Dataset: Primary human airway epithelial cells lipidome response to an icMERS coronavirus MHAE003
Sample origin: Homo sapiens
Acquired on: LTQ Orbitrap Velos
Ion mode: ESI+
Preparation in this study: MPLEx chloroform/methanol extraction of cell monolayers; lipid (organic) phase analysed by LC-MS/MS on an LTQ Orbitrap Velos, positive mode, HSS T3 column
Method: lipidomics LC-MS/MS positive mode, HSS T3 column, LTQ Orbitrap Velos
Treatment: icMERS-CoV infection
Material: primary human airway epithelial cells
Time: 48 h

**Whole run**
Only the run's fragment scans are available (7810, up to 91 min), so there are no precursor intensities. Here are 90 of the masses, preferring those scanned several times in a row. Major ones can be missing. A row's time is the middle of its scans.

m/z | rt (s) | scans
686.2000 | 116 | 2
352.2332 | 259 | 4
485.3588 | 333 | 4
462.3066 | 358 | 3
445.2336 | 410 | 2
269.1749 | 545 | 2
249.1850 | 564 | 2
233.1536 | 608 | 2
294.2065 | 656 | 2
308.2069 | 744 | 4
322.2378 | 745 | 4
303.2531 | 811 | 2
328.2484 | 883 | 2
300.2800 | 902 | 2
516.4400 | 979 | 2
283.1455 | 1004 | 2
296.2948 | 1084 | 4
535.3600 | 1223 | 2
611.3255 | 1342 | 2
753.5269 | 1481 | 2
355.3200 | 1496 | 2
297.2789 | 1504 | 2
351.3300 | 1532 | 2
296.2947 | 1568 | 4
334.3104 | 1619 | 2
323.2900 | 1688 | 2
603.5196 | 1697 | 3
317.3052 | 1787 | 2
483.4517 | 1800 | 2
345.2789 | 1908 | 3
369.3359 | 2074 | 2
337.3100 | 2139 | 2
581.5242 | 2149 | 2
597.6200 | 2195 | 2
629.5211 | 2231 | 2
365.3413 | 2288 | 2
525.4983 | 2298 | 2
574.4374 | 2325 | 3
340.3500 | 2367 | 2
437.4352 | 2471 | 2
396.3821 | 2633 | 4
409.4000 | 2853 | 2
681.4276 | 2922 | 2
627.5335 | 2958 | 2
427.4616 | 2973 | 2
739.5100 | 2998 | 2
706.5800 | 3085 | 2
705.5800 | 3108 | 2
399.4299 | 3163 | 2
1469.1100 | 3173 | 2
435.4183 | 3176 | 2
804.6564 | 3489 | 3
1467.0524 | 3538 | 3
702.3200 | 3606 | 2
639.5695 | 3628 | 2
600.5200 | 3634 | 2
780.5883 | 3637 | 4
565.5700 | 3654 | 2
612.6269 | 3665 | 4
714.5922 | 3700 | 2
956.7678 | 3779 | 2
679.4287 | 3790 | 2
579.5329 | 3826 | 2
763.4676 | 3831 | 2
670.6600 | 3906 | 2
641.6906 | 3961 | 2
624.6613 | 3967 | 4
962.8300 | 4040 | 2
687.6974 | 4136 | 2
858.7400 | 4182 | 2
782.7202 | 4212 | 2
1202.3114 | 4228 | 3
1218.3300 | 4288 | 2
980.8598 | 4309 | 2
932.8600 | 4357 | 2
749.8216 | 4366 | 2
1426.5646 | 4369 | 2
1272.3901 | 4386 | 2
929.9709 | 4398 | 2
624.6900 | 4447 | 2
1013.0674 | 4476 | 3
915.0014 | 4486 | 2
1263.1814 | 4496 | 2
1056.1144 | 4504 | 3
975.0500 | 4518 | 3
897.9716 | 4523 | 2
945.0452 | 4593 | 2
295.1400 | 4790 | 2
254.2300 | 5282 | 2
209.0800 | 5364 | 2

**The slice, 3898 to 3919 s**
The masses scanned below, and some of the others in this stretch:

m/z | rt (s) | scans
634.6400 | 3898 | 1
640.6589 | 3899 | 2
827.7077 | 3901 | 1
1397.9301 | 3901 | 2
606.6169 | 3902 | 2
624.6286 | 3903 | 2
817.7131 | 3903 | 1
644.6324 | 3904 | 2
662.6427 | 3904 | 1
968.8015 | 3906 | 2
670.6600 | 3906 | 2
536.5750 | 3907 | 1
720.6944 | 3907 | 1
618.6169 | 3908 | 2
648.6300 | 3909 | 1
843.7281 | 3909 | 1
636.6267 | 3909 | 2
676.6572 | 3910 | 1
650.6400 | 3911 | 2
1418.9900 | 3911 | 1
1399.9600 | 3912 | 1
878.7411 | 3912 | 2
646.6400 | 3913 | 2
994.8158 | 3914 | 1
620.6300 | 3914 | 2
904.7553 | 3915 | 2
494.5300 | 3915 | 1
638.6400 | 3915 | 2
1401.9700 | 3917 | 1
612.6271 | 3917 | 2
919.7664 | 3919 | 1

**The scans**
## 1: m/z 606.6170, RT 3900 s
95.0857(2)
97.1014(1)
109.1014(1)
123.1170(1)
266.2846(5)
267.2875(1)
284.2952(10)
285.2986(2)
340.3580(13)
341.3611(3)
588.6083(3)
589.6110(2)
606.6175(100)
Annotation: Composition C40H80NO2+; not identified further. (p = 0.99).
Peak assignments:
- m/z 95.0857 C7H11+
- m/z 97.1014 C7H13+
- m/z 109.1014 C8H13+
- m/z 123.1170 C9H15+
- m/z 266.2846 C18H36N+
- m/z 284.2952 C18H38NO+
- m/z 340.3580 C22H46NO+
- m/z 588.6083 C40H78NO+ (loss of H2O)
- m/z 606.6175 C40H80NO2+ precursor

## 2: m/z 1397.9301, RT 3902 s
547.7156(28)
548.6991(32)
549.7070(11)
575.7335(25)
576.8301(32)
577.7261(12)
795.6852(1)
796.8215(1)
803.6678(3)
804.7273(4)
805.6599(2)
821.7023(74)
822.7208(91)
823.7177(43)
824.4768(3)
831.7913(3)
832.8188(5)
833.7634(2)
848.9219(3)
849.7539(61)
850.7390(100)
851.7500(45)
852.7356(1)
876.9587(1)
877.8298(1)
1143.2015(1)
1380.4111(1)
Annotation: Tentative composition C75H138NaO17P2+. The selected precursor is its M+2 isotope peak.

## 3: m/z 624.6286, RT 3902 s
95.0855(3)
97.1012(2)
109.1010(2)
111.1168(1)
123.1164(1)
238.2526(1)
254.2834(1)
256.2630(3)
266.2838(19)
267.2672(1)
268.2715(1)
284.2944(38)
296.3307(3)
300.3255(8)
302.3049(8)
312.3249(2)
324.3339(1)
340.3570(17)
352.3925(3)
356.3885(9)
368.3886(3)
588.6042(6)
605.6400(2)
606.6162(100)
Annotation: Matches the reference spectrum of Cer 40:0;O2: C40H81NO3, ion [M+H]+.
Peak assignments:
- m/z 95.0855 C7H11+
- m/z 97.1012 C7H13+
- m/z 109.1010 C8H13+
- m/z 111.1168 C8H15+
- m/z 123.1164 C9H15+
- m/z 238.2526 C16H32N+
- m/z 254.2834 C17H36N+
- m/z 256.2630 C16H34NO+
- m/z 266.2838 C18H36N+
- m/z 284.2944 C18H38NO+
- m/z 302.3049 C18H40NO2+
- m/z 340.3570 C22H46NO+
- m/z 368.3886 C24H50NO+
- m/z 588.6042 C40H78NO+ (loss of 2 H2O)
- m/z 606.6162 C40H80NO2+ (loss of H2O)

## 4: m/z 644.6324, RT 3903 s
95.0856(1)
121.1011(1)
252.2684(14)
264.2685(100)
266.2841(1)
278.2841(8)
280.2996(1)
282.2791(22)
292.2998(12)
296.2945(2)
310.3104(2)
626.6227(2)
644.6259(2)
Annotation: Level 3: Cer 18:1;O2/25:1 | C43H83NO3 | [M+H-H2O]+.
Peak assignments:
- m/z 252.2684 C17H34N+
- m/z 264.2685 C18H34N+
- m/z 278.2841 C19H36N+
- m/z 282.2791 C18H36NO+
- m/z 292.2998 C20H38N+

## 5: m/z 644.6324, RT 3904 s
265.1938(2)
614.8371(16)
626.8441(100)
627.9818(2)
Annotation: Composition C43H82NO2+; not identified further. This scan alone may not settle the call. Much of the strong signal is not assigned to this ion.

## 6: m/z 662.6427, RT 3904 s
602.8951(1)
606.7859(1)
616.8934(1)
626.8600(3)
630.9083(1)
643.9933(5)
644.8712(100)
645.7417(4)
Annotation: Composition C43H84NO3+; not identified further. This scan alone may not settle the call. Much of the strong signal is not assigned to this ion.

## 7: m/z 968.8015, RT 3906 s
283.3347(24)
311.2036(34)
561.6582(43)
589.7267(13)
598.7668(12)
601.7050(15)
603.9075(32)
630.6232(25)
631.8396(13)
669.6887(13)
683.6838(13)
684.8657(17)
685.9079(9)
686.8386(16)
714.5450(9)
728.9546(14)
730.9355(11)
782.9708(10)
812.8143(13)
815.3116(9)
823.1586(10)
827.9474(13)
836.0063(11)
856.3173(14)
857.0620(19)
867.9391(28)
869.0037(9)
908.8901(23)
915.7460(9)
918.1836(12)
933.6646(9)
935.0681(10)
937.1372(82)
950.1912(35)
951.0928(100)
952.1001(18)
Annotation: Tentative composition C57H111NO8P+. This scan alone may not settle the call. Much of the strong signal is not assigned to this ion.

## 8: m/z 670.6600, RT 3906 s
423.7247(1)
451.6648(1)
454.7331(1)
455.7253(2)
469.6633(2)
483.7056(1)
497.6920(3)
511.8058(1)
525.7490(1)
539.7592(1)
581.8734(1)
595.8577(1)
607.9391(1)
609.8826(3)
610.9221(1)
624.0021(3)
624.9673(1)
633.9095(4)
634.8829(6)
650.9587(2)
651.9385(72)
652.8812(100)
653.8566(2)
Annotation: Likely inorganic or metal-containing ion. (p = 0.80)

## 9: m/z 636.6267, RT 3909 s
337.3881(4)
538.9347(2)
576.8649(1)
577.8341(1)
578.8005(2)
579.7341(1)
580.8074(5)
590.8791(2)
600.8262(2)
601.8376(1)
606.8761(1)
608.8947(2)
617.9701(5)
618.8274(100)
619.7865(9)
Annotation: Tentative composition C41H82NO3+. This scan alone may not settle the call.

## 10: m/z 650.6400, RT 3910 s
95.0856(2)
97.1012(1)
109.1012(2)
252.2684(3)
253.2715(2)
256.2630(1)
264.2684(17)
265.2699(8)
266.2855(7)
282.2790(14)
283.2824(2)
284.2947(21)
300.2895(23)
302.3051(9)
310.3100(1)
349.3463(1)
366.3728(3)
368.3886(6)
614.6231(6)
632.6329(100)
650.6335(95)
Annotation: [M+H]+ of C42H83NO3. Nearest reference: Cer 18:1;O2/24:0; the fit is partial.
Peak assignments:
- m/z 95.0856 C7H11+
- m/z 97.1012 C7H13+
- m/z 109.1012 C8H13+
- m/z 266.2855 C18H36N+
- m/z 284.2947 C18H38NO+
- m/z 302.3051 C18H40NO2+
- m/z 349.3463 C24H45O+
- m/z 366.3728 C24H48NO+
- m/z 614.6231 C42H80NO+ (loss of 2 H2O)
- m/z 632.6329 C42H82NO2+ (loss of H2O)

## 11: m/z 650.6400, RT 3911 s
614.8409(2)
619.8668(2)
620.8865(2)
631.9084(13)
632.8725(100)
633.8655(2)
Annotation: Likely inorganic or metal-containing ion. (p = 0.80)

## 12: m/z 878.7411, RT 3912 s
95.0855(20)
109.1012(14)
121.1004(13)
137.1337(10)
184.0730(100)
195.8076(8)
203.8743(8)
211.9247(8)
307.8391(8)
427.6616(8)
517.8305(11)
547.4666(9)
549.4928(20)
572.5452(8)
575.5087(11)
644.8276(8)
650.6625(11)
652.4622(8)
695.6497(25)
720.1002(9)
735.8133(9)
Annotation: By mass alone: 109.1012 C8H13+, 95.0855 C7H11+.

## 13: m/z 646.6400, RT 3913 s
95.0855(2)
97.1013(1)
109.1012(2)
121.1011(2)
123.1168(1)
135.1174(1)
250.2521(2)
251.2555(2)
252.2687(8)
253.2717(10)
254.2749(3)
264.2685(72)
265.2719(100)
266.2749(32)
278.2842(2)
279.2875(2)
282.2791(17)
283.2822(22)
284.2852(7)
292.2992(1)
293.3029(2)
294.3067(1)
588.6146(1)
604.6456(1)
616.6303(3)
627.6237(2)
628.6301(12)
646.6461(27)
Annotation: Tentative composition C43H82NO2+. The selected precursor is its M+2 isotope peak.

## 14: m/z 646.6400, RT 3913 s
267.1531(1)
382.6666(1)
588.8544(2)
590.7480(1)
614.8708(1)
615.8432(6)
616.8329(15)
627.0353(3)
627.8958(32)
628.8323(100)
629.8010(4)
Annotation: Likely inorganic or metal-containing ion. (p = 0.80)

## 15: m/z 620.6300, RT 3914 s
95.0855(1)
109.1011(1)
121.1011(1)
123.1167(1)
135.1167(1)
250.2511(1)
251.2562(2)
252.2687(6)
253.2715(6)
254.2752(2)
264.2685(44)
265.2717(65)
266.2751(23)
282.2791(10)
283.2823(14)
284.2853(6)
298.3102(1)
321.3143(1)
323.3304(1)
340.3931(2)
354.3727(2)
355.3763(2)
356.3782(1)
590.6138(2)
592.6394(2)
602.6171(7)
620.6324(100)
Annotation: Likely inorganic or metal-containing ion. This scan alone may not settle the call. (p = 0.78)

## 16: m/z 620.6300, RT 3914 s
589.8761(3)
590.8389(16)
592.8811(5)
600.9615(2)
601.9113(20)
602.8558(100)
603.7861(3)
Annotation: Likely inorganic or metal-containing ion. This scan alone may not settle the call. (p = 0.78)

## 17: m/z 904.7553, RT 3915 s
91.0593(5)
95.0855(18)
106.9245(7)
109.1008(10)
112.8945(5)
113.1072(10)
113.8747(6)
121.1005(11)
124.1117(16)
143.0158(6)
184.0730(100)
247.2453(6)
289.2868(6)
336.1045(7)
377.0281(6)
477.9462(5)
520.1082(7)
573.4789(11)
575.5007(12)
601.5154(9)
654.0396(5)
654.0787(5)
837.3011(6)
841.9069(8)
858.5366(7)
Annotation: By mass alone: 124.1117 C8H14N+, 113.1072 C6H13N2+, 109.1008 C8H13+, 95.0855 C7H11+.

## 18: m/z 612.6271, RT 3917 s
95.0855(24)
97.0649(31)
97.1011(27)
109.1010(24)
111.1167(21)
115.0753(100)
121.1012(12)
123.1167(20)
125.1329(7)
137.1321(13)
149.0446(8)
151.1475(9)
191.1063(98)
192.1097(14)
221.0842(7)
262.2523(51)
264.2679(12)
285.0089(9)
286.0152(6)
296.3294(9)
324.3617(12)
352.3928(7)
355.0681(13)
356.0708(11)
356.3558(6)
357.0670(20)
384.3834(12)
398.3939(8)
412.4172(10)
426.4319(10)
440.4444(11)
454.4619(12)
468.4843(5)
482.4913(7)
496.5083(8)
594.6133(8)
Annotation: Formula candidates: C39H82NO3+, score 0.82. Top candidate: [M+H]+ of C39H81NO3. Assuming C39H82NO3+: assigned product ions: 496.5083 C32H66NO2+, 482.4913 C31H64NO2+, 454.4619 C29H60NO2+, 440.4444 C28H58NO2+, 426.4319 C27H56NO2+, 412.4172 C26H54NO2+, 384.3834 C24H50NO2+, 352.3928 C24H50N+, 324.3617 C22H46N+, 296.3294 C20H42N+, 264.2679 C18H34N+, 262.2523 C18H32N+, 151.1475 C11H19+, 137.1321 C10H17+, 125.1329 C9H17+, 123.1167 C9H15+, 121.1012 C9H13+, 115.0753 C6H11O2+, 111.1167 C8H15+, 109.1010 C8H13+, 97.1011 C7H13+, 97.0649 C6H9O+, 95.0855 C7H11+.

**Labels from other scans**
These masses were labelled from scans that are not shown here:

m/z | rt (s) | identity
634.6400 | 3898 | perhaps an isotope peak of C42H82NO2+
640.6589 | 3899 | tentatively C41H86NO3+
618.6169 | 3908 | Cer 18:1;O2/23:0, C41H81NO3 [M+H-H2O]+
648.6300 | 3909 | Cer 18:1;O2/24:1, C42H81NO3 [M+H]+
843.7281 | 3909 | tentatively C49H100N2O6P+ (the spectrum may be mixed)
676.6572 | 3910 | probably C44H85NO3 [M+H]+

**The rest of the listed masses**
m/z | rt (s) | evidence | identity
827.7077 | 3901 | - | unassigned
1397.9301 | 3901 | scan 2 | perhaps an isotope peak of C75H138NaO17P2+
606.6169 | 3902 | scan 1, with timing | probably [M+H-H2O]+ of the molecule that gives 624.6286 (putatively Cer 40:0;O2)
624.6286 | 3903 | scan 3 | putatively Cer 40:0;O2, C40H81NO3 [M+H]+
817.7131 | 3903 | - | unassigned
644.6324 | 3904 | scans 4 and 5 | Cer 18:1;O2/25:1, C43H83NO3 [M+H-H2O]+
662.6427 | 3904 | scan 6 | probably C43H84NO3+ (the spectrum may be mixed)
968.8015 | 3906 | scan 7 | tentatively C57H111NO8P+ (the spectrum may be mixed)
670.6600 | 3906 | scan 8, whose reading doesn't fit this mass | unassigned
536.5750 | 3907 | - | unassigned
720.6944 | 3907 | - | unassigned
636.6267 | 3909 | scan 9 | tentatively C41H82NO3+
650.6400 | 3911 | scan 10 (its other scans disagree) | tentatively Cer 18:1;O2/24:0 or an isomer, C42H83NO3 [M+H]+
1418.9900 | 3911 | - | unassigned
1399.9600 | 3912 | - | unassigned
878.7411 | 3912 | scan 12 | unassigned
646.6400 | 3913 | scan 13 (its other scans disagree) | perhaps an isotope peak of C43H82NO2+
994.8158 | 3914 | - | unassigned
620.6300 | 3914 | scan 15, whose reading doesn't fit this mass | unassigned
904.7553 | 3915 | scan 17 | unassigned
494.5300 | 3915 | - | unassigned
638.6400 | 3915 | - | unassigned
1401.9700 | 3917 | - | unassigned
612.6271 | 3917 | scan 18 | unassigned
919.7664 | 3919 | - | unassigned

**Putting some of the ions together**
- At 3903 s, 2 masses probably come from one molecule, putatively Cer 40:0;O2 (C40H81NO3): 624.6286 [M+H]+ and 606.6169 [M+H-H2O]+.